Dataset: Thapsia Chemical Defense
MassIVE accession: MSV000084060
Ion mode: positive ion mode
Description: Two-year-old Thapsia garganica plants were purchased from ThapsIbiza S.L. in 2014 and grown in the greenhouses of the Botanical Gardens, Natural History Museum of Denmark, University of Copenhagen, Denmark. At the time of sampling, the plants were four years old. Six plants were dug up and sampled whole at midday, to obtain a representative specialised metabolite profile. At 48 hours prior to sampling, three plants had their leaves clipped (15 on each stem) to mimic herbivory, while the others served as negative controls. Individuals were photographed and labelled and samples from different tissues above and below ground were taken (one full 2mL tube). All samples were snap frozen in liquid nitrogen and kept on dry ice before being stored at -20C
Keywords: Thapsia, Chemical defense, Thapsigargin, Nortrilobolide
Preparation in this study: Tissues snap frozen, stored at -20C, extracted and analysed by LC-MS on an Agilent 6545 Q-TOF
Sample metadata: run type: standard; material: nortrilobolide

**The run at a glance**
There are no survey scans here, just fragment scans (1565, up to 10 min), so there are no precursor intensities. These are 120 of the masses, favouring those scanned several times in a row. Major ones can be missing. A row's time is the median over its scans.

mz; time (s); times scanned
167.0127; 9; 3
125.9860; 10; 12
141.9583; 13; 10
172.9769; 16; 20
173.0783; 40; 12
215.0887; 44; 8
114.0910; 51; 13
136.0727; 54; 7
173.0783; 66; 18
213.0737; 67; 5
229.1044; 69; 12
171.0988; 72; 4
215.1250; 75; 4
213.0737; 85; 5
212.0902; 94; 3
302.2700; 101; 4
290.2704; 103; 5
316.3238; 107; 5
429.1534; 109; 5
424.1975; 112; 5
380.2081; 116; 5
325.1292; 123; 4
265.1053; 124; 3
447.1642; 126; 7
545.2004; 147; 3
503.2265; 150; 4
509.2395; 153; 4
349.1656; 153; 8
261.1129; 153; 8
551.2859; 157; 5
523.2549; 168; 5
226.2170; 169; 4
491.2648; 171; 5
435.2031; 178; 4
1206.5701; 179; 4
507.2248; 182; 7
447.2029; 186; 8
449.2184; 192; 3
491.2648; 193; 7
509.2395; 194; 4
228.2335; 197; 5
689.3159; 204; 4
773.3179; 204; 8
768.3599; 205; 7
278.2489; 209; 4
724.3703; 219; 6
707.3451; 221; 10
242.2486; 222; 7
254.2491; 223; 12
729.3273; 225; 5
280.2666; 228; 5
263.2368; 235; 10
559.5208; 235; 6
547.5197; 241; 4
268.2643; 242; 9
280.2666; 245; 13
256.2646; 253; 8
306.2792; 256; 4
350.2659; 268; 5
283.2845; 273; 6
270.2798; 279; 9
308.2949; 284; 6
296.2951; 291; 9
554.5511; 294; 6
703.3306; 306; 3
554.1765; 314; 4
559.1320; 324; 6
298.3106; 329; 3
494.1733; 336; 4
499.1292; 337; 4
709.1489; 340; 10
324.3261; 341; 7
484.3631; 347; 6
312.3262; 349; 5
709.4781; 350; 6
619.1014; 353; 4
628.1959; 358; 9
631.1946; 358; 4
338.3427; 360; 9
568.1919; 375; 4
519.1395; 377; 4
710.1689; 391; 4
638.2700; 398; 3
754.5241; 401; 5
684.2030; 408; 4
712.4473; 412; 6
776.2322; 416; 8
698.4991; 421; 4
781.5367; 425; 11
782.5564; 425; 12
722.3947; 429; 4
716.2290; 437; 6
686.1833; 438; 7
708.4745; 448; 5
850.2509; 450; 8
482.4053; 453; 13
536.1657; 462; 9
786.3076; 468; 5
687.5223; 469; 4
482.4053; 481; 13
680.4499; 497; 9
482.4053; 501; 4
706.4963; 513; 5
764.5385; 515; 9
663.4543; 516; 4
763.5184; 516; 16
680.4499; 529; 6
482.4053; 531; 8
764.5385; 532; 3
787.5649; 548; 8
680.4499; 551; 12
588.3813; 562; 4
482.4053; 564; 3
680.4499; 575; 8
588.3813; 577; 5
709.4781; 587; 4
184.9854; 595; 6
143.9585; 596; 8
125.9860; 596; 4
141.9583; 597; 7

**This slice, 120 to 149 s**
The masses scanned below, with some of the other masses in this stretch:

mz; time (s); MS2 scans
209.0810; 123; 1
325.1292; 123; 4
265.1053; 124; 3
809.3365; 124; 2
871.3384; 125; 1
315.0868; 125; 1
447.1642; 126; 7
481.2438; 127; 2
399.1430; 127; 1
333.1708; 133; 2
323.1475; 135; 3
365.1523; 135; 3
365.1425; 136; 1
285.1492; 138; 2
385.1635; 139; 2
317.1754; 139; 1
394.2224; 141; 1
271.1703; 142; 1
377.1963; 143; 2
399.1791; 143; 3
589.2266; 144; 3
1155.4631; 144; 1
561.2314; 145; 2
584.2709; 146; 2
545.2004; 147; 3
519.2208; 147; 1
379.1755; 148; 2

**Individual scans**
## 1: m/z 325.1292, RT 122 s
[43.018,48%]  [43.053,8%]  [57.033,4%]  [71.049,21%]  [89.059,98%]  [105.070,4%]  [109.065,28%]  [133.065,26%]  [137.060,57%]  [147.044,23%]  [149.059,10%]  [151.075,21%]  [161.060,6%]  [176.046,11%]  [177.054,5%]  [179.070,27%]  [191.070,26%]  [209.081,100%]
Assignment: Ion C16H21O7+, likely [M+H]+ of C16H20O7; structure open.
Peak assignments: 43.018 C2H3O+; 43.053 C3H7+; 71.049 C4H7O+; 89.059 C4H9O2+; 105.070 C8H9+; 109.065 C7H9O+; 133.065 C9H9O+ loss of C7H12O6; 137.060 C8H9O2+ loss of C8H12O5; 147.044 C9H7O2+ loss of C7H14O5; 149.059 C9H9O2+ loss of C7H12O5; 151.075 C9H11O2+ loss of C7H10O5; 161.060 C10H9O2+ loss of C6H12O5; 176.046 C10H8O3+•; 177.054 C10H9O3+ loss of C6H12O4; 179.070 C10H11O3+ loss of C6H10O4; 191.070 C11H11O3+ loss of C5H10O4; 209.081 C11H13O4+ loss of C5H8O3
Possible structures for C16H20O7 [M+H]+ (probability): COc1cc(C(O)C(C)OC(=O)C2(C)OC2C)cc2c1OCO2 (in silico): 13%; not listed: 87%

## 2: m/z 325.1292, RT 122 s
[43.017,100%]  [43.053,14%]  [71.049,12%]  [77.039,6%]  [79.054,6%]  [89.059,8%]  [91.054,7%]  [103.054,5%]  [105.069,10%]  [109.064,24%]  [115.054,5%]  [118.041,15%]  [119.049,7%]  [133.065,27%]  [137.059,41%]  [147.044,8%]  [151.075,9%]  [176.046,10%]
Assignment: Ion C16H21O7+, likely [M+H]+ of C16H20O7; structure open.
Peak assignments: 43.017 C2H3O+; 43.053 C3H7+; 71.049 C4H7O+; 77.039 C6H5+; 79.054 C6H7+; 89.059 C4H9O2+; 91.054 C7H7+; 103.054 C8H7+; 105.069 C8H9+; 109.064 C7H9O+; 115.054 C9H7+; 118.041 C8H6O+•; 119.049 C8H7O+; 133.065 C9H9O+ loss of C7H12O6; 137.059 C8H9O2+ loss of C8H12O5; 147.044 C9H7O2+ loss of C7H14O5; 151.075 C9H11O2+ loss of C7H10O5

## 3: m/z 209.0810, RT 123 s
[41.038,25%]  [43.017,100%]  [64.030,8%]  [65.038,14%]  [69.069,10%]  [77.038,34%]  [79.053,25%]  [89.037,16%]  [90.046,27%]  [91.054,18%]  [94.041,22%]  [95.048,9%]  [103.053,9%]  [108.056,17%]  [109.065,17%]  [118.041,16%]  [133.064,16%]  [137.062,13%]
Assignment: Composition C11H13O4+; not identified further.
Peak assignments: 41.038 C3H5+ loss of C8H8O4; 43.017 C2H3O+ loss of C9H10O3; 65.038 C5H5+ loss of C6H8O4; 69.069 C5H9+ loss of C6H4O4; 77.038 C6H5+ loss of C5H8O4; 79.053 C6H7+ loss of C5H6O4; 89.037 C7H5+ loss of C4H8O4; 90.046 C7H6+•; 91.054 C7H7+ loss of C4H6O4; 94.041 C6H6O+•; 103.053 C8H7+ loss of C3H6O4; 108.056 C7H8O+•; 109.065 C7H9O+ loss of C4H4O3; 118.041 C8H6O+•; 133.064 C9H9O+ loss of C2H4O3

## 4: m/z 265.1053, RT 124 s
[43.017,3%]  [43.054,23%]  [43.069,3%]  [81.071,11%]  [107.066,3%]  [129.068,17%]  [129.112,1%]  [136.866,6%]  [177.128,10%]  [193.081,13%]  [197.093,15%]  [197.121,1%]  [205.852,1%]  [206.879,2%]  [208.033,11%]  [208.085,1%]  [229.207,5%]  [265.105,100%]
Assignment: Tentative composition C12H18NaO5+. A better scan would help confirm this.
Peak assignments: 43.017 C2H3O+; 43.054 C3H7+; 81.071 C6H9+ loss of C6H9NaO5; 208.033 C8H9NaO5+•; 265.105 C12H18NaO5+ (precursor)

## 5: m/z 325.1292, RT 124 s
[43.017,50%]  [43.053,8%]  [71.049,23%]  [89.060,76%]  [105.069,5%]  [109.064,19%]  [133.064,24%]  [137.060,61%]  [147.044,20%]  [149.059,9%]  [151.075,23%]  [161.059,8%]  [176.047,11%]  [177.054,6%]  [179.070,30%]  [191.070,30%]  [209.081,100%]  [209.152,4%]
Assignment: Ion C16H21O7+, likely [M+H]+ of C16H20O7; structure open.
Peak assignments: 43.017 C2H3O+; 43.053 C3H7+; 71.049 C4H7O+; 89.060 C4H9O2+; 105.069 C8H9+; 109.064 C7H9O+; 133.064 C9H9O+ loss of C7H12O6; 137.060 C8H9O2+ loss of C8H12O5; 147.044 C9H7O2+ loss of C7H14O5; 149.059 C9H9O2+ loss of C7H12O5; 151.075 C9H11O2+ loss of C7H10O5; 161.059 C10H9O2+ loss of C6H12O5; 176.047 C10H8O3+•; 177.054 C10H9O3+ loss of C6H12O4; 179.070 C10H11O3+ loss of C6H10O4; 191.070 C11H11O3+ loss of C5H10O4; 209.081 C11H13O4+ loss of C5H8O3
Possible structures for C16H20O7 [M+H]+ (probability): COc1cc(C(O)C(C)OC(=O)C2(C)OC2C)cc2c1OCO2 (in silico): 13%; not listed: 87%

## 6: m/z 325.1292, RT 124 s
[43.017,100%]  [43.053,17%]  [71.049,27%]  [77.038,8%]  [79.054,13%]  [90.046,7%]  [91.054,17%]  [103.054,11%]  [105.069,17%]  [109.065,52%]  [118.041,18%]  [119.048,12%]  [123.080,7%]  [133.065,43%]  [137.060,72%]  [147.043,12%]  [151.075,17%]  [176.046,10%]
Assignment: Ion C16H21O7+, likely [M+H]+ of C16H20O7; structure open.
Peak assignments: 43.017 C2H3O+; 43.053 C3H7+; 71.049 C4H7O+; 77.038 C6H5+; 79.054 C6H7+; 91.054 C7H7+; 103.054 C8H7+; 105.069 C8H9+; 109.065 C7H9O+; 118.041 C8H6O+•; 119.048 C8H7O+; 123.080 C8H11O+; 133.065 C9H9O+ loss of C7H12O6; 137.060 C8H9O2+ loss of C8H12O5; 147.043 C9H7O2+ loss of C7H14O5; 151.075 C9H11O2+ loss of C7H10O5; 176.046 C10H8O3+•

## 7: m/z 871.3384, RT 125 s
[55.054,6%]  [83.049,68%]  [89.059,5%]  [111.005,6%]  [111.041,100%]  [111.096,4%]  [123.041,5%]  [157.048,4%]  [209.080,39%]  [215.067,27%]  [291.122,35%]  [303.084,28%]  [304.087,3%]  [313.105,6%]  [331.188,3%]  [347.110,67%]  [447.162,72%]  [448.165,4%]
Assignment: Tentative composition C42H56NaO18+. Class: Benzodioxoles.
Peak assignments: 55.054 C4H7+; 83.049 C5H7O+; 89.059 C4H9O2+; 111.005 C3H4NaO3+; 111.041 C4H8NaO2+; 123.041 C5H8NaO2+; 209.080 C11H13O4+; 215.067 C11H12NaO3+; 291.122 C16H19O5+

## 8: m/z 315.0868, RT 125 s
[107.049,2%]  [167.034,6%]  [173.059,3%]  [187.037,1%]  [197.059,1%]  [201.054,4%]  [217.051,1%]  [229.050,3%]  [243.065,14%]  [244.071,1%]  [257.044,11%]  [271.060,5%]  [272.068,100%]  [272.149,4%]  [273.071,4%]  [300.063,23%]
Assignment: Tentatively Pilloin, COc1cc(O)c2c(=O)cc(-c3ccc(OC)c(O)c3)oc2c1 (C17H14O6, [M+H]+). Class: Flavonoids.
Peak assignments: 167.034 C8H7O4+ loss of C9H8O2; 243.065 C14H11O4+ loss of C3H4O2; 257.044 C14H9O5+ loss of C3H6O; 271.060 C15H11O5+ loss of C2H4O; 272.068 C15H12O5+•; 300.063 C16H12O6+•
Possible structures for C17H14O6 [M+H]+ (probability): Pilloin, COc1cc(O)c2c(=O)cc(-c3ccc(OC)c(O)c3)oc2c1: 66%; Velutin, COc1cc(O)c2c(=O)cc(-c3ccc(O)c(OC)c3)oc2c1: 8%; not listed: 26%

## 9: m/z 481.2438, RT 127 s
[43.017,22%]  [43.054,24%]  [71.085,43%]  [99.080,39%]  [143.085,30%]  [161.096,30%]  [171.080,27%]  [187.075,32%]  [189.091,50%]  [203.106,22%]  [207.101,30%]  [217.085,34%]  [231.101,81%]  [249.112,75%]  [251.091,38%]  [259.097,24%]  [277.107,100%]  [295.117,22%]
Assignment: Ion C25H37O9+, likely [M+H]+ of C25H36O9; structure open. Class: Prenol lipids.
Peak assignments: 43.017 C2H3O+; 43.054 C3H7+; 71.085 C5H11+; 99.080 C6H11O+; 143.085 C11H11+; 161.096 C11H13O+; 171.080 C12H11O+; 187.075 C12H11O2+; 189.091 C12H13O2+; 203.106 C13H15O2+; 207.101 C12H15O3+; 217.085 C13H13O3+; 231.101 C14H15O3+; 249.112 C14H17O4+; 251.091 C13H15O5+; 259.097 C15H15O4+; 277.107 C15H17O5+; 295.117 C15H19O6+ loss of C10H18O3

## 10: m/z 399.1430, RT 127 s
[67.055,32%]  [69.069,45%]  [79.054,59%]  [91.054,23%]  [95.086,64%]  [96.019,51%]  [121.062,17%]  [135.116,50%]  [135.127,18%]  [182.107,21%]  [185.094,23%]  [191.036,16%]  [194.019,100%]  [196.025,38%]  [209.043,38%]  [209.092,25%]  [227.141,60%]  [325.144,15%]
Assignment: Tentative composition C22H23O7+.
Peak assignments: 67.055 C5H7+; 69.069 C5H9+; 79.054 C6H7+; 91.054 C7H7+; 95.086 C7H11+; 135.116 C10H15+; 194.019 C9H6O5+•; 209.043 C10H9O5+ loss of C12H14O2; 227.141 C16H19O+ loss of C6H4O6; 325.144 C20H21O4+ loss of C2H2O3

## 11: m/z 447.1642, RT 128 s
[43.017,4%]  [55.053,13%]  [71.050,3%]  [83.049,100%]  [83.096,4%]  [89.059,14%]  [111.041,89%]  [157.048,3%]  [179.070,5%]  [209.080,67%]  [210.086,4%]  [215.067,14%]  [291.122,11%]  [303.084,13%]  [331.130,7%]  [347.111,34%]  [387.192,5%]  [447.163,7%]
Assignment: Ion C21H28NaO9+, likely [M+Na]+ of C21H28O9; structure open.
Peak assignments: 55.053 C4H7+; 83.049 C5H7O+; 89.059 C4H9O2+; 111.041 C4H8NaO2+; 179.070 C10H11O3+; 209.080 C11H13O4+; 215.067 C11H12NaO3+; 447.163 C21H28NaO9+ (precursor)
Possible structures for C21H28O9 [M+Na]+ (probability): CC=C(C)C(=O)OC(c1cc(OC)c2c(c1)OCO2)C(C)OC(=O)C(C)(O)C(C)O (in silico): 16%; not listed: 84%

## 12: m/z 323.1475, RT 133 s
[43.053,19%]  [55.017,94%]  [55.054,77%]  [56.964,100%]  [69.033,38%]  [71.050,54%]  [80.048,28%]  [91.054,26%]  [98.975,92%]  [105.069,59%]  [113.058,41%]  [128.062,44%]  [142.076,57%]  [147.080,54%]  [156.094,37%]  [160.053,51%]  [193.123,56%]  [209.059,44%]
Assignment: Tentative composition C15H24NaO6+. A better scan would help confirm this.
Peak assignments: 43.053 C3H7+; 55.054 C4H7+; 69.033 C4H5O+; 71.050 C4H7O+; 91.054 C7H7+; 105.069 C8H9+; 113.058 C4H10NaO2+; 128.062 C10H8+•; 147.080 C10H11O+; 156.094 C12H12+•; 160.053 C10H8O2+•; 193.123 C12H17O2+ loss of C3H7NaO4
Possible structures for C15H24O6 [M+Na]+ (probability): 2-[2-(2-prop-2-enoyloxypropoxy)propoxy]propyl prop-2-enoate, C=CC(=O)OCC(C)OCC(C)OCC(C)OC(=O)C=C: 19%; C=CC(=O)OC(C)COCC(C)OCC(C)OC(=O)C=C: 3%; C=CC(=O)OCCOCC(C)(C)COCCOC(=O)C=C: 3%; not listed: 75%

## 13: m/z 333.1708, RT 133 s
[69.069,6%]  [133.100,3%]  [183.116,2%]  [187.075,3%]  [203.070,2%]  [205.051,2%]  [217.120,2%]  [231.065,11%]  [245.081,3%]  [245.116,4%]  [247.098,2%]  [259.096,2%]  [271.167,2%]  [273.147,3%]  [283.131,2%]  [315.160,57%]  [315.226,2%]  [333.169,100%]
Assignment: Tentative composition C19H25O5+.
Peak assignments: 69.069 C5H9+; 133.100 C10H13+; 187.075 C12H11O2+ loss of C7H14O3; 203.070 C12H11O3+ loss of C7H14O2; 231.065 C13H11O4+ loss of C6H14O; 245.081 C14H13O4+ loss of C5H12O; 245.116 C15H17O3+ loss of C4H8O2; 273.147 C17H21O3+ loss of C2H4O2; 315.160 C19H23O4+ loss of H2O; 333.169 C19H25O5+ (precursor)

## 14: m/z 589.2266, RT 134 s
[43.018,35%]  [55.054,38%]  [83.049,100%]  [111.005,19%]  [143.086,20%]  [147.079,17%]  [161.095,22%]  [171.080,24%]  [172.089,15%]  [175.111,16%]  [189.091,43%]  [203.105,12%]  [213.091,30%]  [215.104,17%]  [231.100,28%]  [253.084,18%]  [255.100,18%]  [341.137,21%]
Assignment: Fragments with one fitting formula: 143.086 C11H11+, 55.054 C4H7+, 43.018 C2H3O+. Formula: undetermined. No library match.

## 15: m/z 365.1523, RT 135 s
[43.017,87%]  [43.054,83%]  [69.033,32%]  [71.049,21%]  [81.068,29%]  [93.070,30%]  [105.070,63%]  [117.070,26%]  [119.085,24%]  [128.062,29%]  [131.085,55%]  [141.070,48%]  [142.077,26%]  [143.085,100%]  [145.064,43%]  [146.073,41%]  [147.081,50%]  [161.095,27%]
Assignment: Formula candidates: C26H21O2+ 0.51; C12H26N2NaO9+ 0.10. Assuming C26H21O2+: peaks explained: 161.095 C11H13O+, 147.081 C10H11O+, 145.064 C10H9O+, 143.085 C11H11+, 141.070 C11H9+, 131.085 C10H11+, 119.085 C9H11+, 117.070 C9H9+, 105.070 C8H9+, 93.070 C7H9+, 71.049 C4H7O+, 69.033 C4H5O+, 43.054 C3H7+, 43.017 C2H3O+. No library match.

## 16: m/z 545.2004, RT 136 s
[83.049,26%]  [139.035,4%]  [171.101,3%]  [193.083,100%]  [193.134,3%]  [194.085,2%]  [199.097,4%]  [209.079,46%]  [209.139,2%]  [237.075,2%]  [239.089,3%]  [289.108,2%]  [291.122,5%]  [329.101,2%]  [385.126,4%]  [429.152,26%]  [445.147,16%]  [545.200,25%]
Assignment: Ion C26H34NaO11+, likely [M+Na]+ of C26H34O11; structure open. Class: Benzodioxoles.
Peak assignments: 83.049 C5H7O+; 193.083 C9H14NaO3+; 209.079 C9H14NaO4+; 291.122 C16H19O5+; 545.200 C26H34NaO11+ (precursor)
Possible structures for C26H34O11 [M+Na]+ (probability): CC=C(C)C(=O)OC(c1cc(OC)c2c(c1)OCO2)C(C)OC(=O)C(C)(O)C(C)OC(=O)C1(C)OC1C: 43%; COc1cc(C(OC(=O)C(C)(O)C(C)OC(=O)C=C(C)C)C(C)OC(=O)C2(C)OC2C)cc2c1OCO2: 6%; CC=C(C)C(=O)OC(C)C(C)(O)C(=O)OC(c1cc(OC)c2c(c1)OCO2)C(C)OC(=O)C1(C)OC1C: 5%; not listed: 46%

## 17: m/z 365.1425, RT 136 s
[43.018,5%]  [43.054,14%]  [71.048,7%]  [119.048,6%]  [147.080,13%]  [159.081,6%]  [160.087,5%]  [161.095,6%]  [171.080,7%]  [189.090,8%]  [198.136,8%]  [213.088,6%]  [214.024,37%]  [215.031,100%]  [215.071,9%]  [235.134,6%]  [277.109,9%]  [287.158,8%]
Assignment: Fragments with one fitting formula: 43.054 C3H7+, 43.018 C2H3O+. Formula: undetermined. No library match.

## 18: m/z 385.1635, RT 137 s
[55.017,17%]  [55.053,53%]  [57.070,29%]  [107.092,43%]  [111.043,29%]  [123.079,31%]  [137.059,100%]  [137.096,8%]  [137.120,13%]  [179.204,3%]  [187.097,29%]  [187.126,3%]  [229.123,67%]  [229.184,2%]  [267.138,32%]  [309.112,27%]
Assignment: Tentative composition C20H26NaO6+. A better scan would help confirm this.
Peak assignments: 55.017 C3H3O+; 55.053 C4H7+; 57.070 C4H9+; 111.043 C6H7O2+; 123.079 C6H12NaO+; 137.059 C8H9O2+; 137.096 C9H13O+; 187.097 C9H15O4+ loss of C11H11NaO2; 229.123 C15H17O2+ loss of C5H9NaO4; 267.138 C18H19O2+

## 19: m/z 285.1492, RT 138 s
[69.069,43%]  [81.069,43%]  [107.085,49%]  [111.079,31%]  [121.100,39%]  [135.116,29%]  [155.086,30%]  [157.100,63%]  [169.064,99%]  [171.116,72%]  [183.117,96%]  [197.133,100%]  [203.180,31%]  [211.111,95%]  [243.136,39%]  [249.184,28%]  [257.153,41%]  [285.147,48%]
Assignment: Tentative composition C18H21O3+.
Peak assignments: 69.069 C5H9+; 81.069 C6H9+; 107.085 C8H11+ loss of C10H10O3; 111.079 C7H11O+ loss of C11H10O2; 121.100 C9H13+ loss of C9H8O3; 135.116 C10H15+ loss of C8H6O3; 155.086 C12H11+ loss of C6H10O3; 169.064 C12H9O+ loss of C6H12O2; 171.116 C13H15+ loss of C5H6O3; 183.117 C14H15+ loss of C4H6O3; 197.133 C15H17+ loss of C3H4O3; 211.111 C15H15O+ loss of C3H6O2; 243.136 C16H19O2+ loss of C2H2O; 257.153 C17H21O2+ loss of CO; 285.147 C18H21O3+ (precursor)

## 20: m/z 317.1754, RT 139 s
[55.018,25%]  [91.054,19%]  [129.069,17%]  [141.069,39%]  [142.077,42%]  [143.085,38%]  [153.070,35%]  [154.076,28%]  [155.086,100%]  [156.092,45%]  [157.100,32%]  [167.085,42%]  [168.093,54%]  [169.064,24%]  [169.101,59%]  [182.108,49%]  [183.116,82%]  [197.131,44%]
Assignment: Composition C19H25O4+; not identified further.
Peak assignments: 55.018 C3H3O+; 91.054 C7H7+; 129.069 C10H9+ loss of C9H16O4; 141.069 C11H9+ loss of C8H16O4; 142.077 C11H10+•; 143.085 C11H11+ loss of C8H14O4; 153.070 C12H9+ loss of C7H16O4; 155.086 C12H11+ loss of C7H14O4; 157.100 C12H13+ loss of C7H12O4; 167.085 C13H11+ loss of C6H14O4; 168.093 C13H12+•; 169.064 C12H9O+ loss of C7H16O3; 169.101 C13H13+ loss of C6H12O4; 182.108 C14H14+•; 183.116 C14H15+ loss of C5H10O4; 197.131 C15H17+ loss of C4H8O4

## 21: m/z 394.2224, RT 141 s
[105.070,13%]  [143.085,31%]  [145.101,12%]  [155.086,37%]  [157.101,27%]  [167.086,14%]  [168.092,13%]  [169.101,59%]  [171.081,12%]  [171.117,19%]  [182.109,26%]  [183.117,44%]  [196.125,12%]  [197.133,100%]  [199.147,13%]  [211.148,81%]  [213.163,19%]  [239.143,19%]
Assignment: Ion C21H32NO6+, likely [M+NH4]+ of C21H28O6; structure open.
Peak assignments: 105.070 C8H9+; 143.085 C11H11+; 145.101 C11H13+; 155.086 C12H11+; 157.101 C12H13+; 167.086 C13H11+; 168.092 C13H12+•; 169.101 C13H13+; 171.081 C12H11O+; 171.117 C13H15+; 182.109 C14H14+•; 183.117 C14H15+; 196.125 C15H16+•; 197.133 C15H17+ loss of C6H15NO6; 199.147 C15H19+ loss of C6H13NO6; 211.148 C16H19+ loss of C5H13NO6; 213.163 C16H21+ loss of C5H11NO6

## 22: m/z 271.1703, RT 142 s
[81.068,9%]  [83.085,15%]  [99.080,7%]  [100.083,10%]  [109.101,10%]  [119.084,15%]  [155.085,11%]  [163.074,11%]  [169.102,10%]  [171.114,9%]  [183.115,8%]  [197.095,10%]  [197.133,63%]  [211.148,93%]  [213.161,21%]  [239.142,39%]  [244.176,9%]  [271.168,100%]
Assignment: Tentative composition C18H23O2+.
Peak assignments: 83.085 C6H11+ loss of C12H12O2; 99.080 C6H11O+ loss of C12H12O; 109.101 C8H13+ loss of C10H10O2; 155.085 C12H11+ loss of C6H12O2; 169.102 C13H13+ loss of C5H10O2; 183.115 C14H15+ loss of C4H8O2; 197.095 C14H13O+ loss of C4H10O; 197.133 C15H17+ loss of C3H6O2; 211.148 C16H19+ loss of C2H4O2; 239.142 C17H19O+ loss of CH4O; 271.168 C18H23O2+ (precursor)

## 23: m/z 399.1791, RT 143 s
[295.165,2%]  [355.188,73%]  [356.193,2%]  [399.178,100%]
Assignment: Elutes with scan 21, and together they fit one molecule, C21H28O6, as [M+NH4]+ there and [M+Na]+ here. So this ion is probably C21H28NaO6+.
Peak assignments: 355.188 C20H28NaO4+ loss of CO2; 399.178 C21H28NaO6+ (precursor)

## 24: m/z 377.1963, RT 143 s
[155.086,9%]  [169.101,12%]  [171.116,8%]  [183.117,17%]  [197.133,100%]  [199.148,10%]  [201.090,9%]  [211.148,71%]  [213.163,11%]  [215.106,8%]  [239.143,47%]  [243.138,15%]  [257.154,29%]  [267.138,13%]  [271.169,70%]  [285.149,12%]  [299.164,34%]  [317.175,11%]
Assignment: Elutes with scan 21, and the two masses fit one molecule, C21H28O6, as [M+NH4]+ there and [M+H]+ here. So this ion is probably C21H29O6+.
Peak assignments: 155.086 C12H11+; 169.101 C13H13+; 171.116 C13H15+; 183.117 C14H15+ loss of C7H14O6; 197.133 C15H17+ loss of C6H12O6; 199.148 C15H19+ loss of C6H10O6; 201.090 C13H13O2+ loss of C8H16O4; 211.148 C16H19+ loss of C5H10O6; 213.163 C16H21+ loss of C5H8O6; 215.106 C14H15O2+ loss of C7H14O4; 239.143 C17H19O+ loss of C4H10O5; 243.138 C16H19O2+ loss of C5H10O4; 257.154 C17H21O2+ loss of C4H8O4; 267.138 C18H19O2+; 271.169 C18H23O2+ loss of C3H6O4; 285.149 C18H21O3+ loss of C3H8O3; 299.164 C19H23O3+ loss of C2H6O3; 317.175 C19H25O4+ loss of C2H4O2

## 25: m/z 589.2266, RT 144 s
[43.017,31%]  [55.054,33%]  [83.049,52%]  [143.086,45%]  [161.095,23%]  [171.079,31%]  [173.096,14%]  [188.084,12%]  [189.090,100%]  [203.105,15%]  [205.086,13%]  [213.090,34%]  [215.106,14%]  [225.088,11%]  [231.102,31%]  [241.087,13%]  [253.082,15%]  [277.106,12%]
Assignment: Ion C28H38NaO12+, likely [M+Na]+ of C28H38O12; structure open. Another ion of the same compound would help confirm this.
Peak assignments: 43.017 C2H3O+; 55.054 C4H7+; 83.049 C5H7O+; 143.086 C11H11+; 161.095 C11H13O+; 171.079 C12H11O+; 173.096 C12H13O+; 188.084 C12H12O2+•; 189.090 C12H13O2+; 203.105 C13H15O2+; 205.086 C12H13O3+; 213.090 C14H13O2+; 215.106 C14H15O2+; 225.088 C13H14NaO2+; 231.102 C14H15O3+; 253.082 C14H14NaO3+

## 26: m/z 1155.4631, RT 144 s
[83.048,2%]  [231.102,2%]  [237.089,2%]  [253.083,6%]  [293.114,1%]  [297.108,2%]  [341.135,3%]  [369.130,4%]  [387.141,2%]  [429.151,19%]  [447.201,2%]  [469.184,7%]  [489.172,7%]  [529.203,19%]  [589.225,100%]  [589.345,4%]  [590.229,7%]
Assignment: Appears at about the same time as scan 25, and together they fit one molecule, C28H38O12, as [M+Na]+ there and [2M+Na]+ here. That would make the ion C56H76NaO24+.

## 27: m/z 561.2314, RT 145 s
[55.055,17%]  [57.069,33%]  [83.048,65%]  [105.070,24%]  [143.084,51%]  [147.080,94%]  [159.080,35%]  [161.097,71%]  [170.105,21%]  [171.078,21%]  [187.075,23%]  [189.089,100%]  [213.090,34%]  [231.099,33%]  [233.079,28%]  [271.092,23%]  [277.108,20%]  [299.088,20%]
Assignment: Tentative composition C29H37O11+.
Peak assignments: 55.055 C4H7+; 57.069 C4H9+; 83.048 C5H7O+; 105.070 C8H9+; 147.080 C10H11O+; 159.080 C11H11O+; 161.097 C11H13O+; 187.075 C12H11O2+; 213.090 C14H13O2+; 233.079 C13H13O4+; 277.108 C15H17O5+

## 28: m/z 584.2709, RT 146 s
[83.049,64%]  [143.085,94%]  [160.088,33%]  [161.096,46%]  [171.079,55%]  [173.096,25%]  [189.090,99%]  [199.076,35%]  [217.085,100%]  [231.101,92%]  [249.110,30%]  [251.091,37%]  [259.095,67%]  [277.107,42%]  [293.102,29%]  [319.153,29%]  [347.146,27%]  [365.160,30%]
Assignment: Elutes with scan 25, and the two masses fit one molecule, C28H38O12, as [M+Na]+ there and [M+NH4]+ here. That would make the ion C28H42NO12+.
Peak assignments: 83.049 C5H7O+; 143.085 C11H11+; 160.088 C11H12O+•; 161.096 C11H13O+; 171.079 C12H11O+; 173.096 C12H13O+; 189.090 C12H13O2+; 199.076 C13H11O2+; 217.085 C13H13O3+; 231.101 C14H15O3+; 249.110 C14H17O4+; 251.091 C13H15O5+; 259.095 C15H15O4+; 277.107 C15H17O5+; 293.102 C15H17O6+; 319.153 C18H23O5+; 347.146 C19H23O6+; 365.160 C19H25O7+
Possible structures for C28H38O12 [M+NH4]+ (probability): CC=C(C)C(=O)OC1C(C)=C2C(C1OC(C)=O)C(C)(OC(C)=O)CC(OC(=O)CCC)C1(O)C2OC(=O)C1(C)O: 20%; not listed: 80%

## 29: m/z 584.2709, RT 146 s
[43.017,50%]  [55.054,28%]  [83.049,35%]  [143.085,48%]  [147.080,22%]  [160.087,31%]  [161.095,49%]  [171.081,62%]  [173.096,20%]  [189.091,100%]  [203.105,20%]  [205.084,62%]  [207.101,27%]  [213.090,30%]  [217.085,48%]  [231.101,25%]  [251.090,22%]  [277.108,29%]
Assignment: Elutes with scan 25, and together they fit one molecule, C28H38O12, as [M+Na]+ there and [M+NH4]+ here. That would make the ion C28H42NO12+.
Peak assignments: 43.017 C2H3O+; 55.054 C4H7+; 83.049 C5H7O+; 143.085 C11H11+; 147.080 C10H11O+; 160.087 C11H12O+•; 161.095 C11H13O+; 171.081 C12H11O+; 173.096 C12H13O+; 189.091 C12H13O2+; 203.105 C13H15O2+; 205.084 C12H13O3+; 207.101 C12H15O3+; 213.090 C14H13O2+; 217.085 C13H13O3+; 231.101 C14H15O3+; 251.090 C13H15O5+; 277.108 C15H17O5+
Possible structures for C28H38O12 [M+NH4]+ (probability): CC=C(C)C(=O)OC1C(C)=C2C(C1OC(C)=O)C(C)(OC(C)=O)CC(OC(=O)CCC)C1(O)C2OC(=O)C1(C)O: 9%; C=C1C(=O)OC2C=C(C)CCC=C(C(=O)OC)C(OC(=O)CC(C)(C)O)C(OC(=O)C(C)(O)C(C)OC(C)=O)C12: 3%; not listed: 88%

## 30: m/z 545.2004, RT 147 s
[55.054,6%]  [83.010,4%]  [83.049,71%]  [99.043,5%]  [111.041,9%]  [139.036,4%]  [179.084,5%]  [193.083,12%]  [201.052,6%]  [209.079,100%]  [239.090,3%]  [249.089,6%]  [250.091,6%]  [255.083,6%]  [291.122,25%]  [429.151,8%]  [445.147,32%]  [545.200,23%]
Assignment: Tentatively CC=C(C)C(=O)OC(c1cc(OC)c2c(c1)OCO2)C(C)OC(=O)C(C)(O)C(C)OC(=O)C1(C)OC1C or a related isomer (C26H34O11, [M+Na]+). Class: Benzodioxoles.
Peak assignments: 55.054 C4H7+; 83.010 C2H4NaO2+; 83.049 C5H7O+; 99.043 C5H7O2+; 111.041 C4H8NaO2+; 139.036 C5H8NaO3+; 193.083 C9H14NaO3+; 201.052 C10H10NaO3+; 209.079 C9H14NaO4+; 255.083 C10H16NaO6+; 291.122 C16H19O5+; 545.200 C26H34NaO11+ (precursor)
Possible structures for C26H34O11 [M+Na]+ (probability): CC=C(C)C(=O)OC(c1cc(OC)c2c(c1)OCO2)C(C)OC(=O)C(C)(O)C(C)OC(=O)C1(C)OC1C: 43%; COc1cc(C(OC(=O)C(C)(O)C(C)OC(=O)C=C(C)C)C(C)OC(=O)C2(C)OC2C)cc2c1OCO2: 6%; CC=C(C)C(=O)OC(C)C(C)(O)C(=O)OC(c1cc(OC)c2c(c1)OCO2)C(C)OC(=O)C1(C)OC1C: 5%; not listed: 46%

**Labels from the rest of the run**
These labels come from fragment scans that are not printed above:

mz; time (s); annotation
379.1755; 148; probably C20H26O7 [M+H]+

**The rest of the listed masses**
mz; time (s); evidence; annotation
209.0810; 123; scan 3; C11H13O4+
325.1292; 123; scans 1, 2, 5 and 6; probably C16H20O7 [M+H]+
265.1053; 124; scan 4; tentatively C12H18NaO5+
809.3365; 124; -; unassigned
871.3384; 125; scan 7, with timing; probably [2M+Na]+ of the molecule that gives 447.1642 (C21H28O9)
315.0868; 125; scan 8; tentatively Pilloin, C17H14O6 [M+H]+
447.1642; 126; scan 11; probably C21H28O9 [M+Na]+
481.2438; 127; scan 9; probably C25H36O9 [M+H]+
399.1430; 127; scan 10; tentatively C22H23O7+
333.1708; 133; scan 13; tentatively C19H25O5+
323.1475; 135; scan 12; tentatively C15H24NaO6+
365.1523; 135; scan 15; unassigned
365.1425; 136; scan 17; unassigned
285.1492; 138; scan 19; tentatively C18H21O3+
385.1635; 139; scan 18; tentatively C20H26NaO6+
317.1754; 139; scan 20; C19H25O4+
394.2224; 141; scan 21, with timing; probably [M+NH4]+ of the molecule that gives 377.1963 (C21H28O6)
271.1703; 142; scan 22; tentatively C18H23O2+
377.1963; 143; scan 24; probably C21H28O6 [M+H]+
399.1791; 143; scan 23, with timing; probably [M+Na]+ of the molecule that gives 377.1963 (C21H28O6)
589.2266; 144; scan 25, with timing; probably [M+Na]+ of the molecule that gives 584.2709 (C28H38O12)
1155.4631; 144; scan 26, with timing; probably [2M+Na]+ of the molecule that gives 584.2709 (C28H38O12)
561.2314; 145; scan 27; tentatively C29H37O11+
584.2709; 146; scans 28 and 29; probably C28H38O12 [M+NH4]+
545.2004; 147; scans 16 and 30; tentatively CC=C(C)C(=O)OC(c1cc(OC)c2c(c1)OCO2)C(C)OC(=O)C(C)(O)C(C)OC(=O)C1(C)OC1C or an isomer, C26H34O11 [M+Na]+
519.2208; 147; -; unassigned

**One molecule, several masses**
- At 126 s, 2 masses probably come from one molecule, C21H28O9: 447.1642 [M+Na]+ and 871.3384 [2M+Na]+.
- At 143 s, 3 masses probably come from one molecule, C21H28O6: 377.1963 [M+H]+, 399.1791 [M+Na]+ and 394.2224 [M+NH4]+.
- At 146 s, 3 masses probably come from one molecule, C28H38O12: 584.2709 [M+NH4]+, 589.2266 [M+Na]+ and 1155.4631 [2M+Na]+.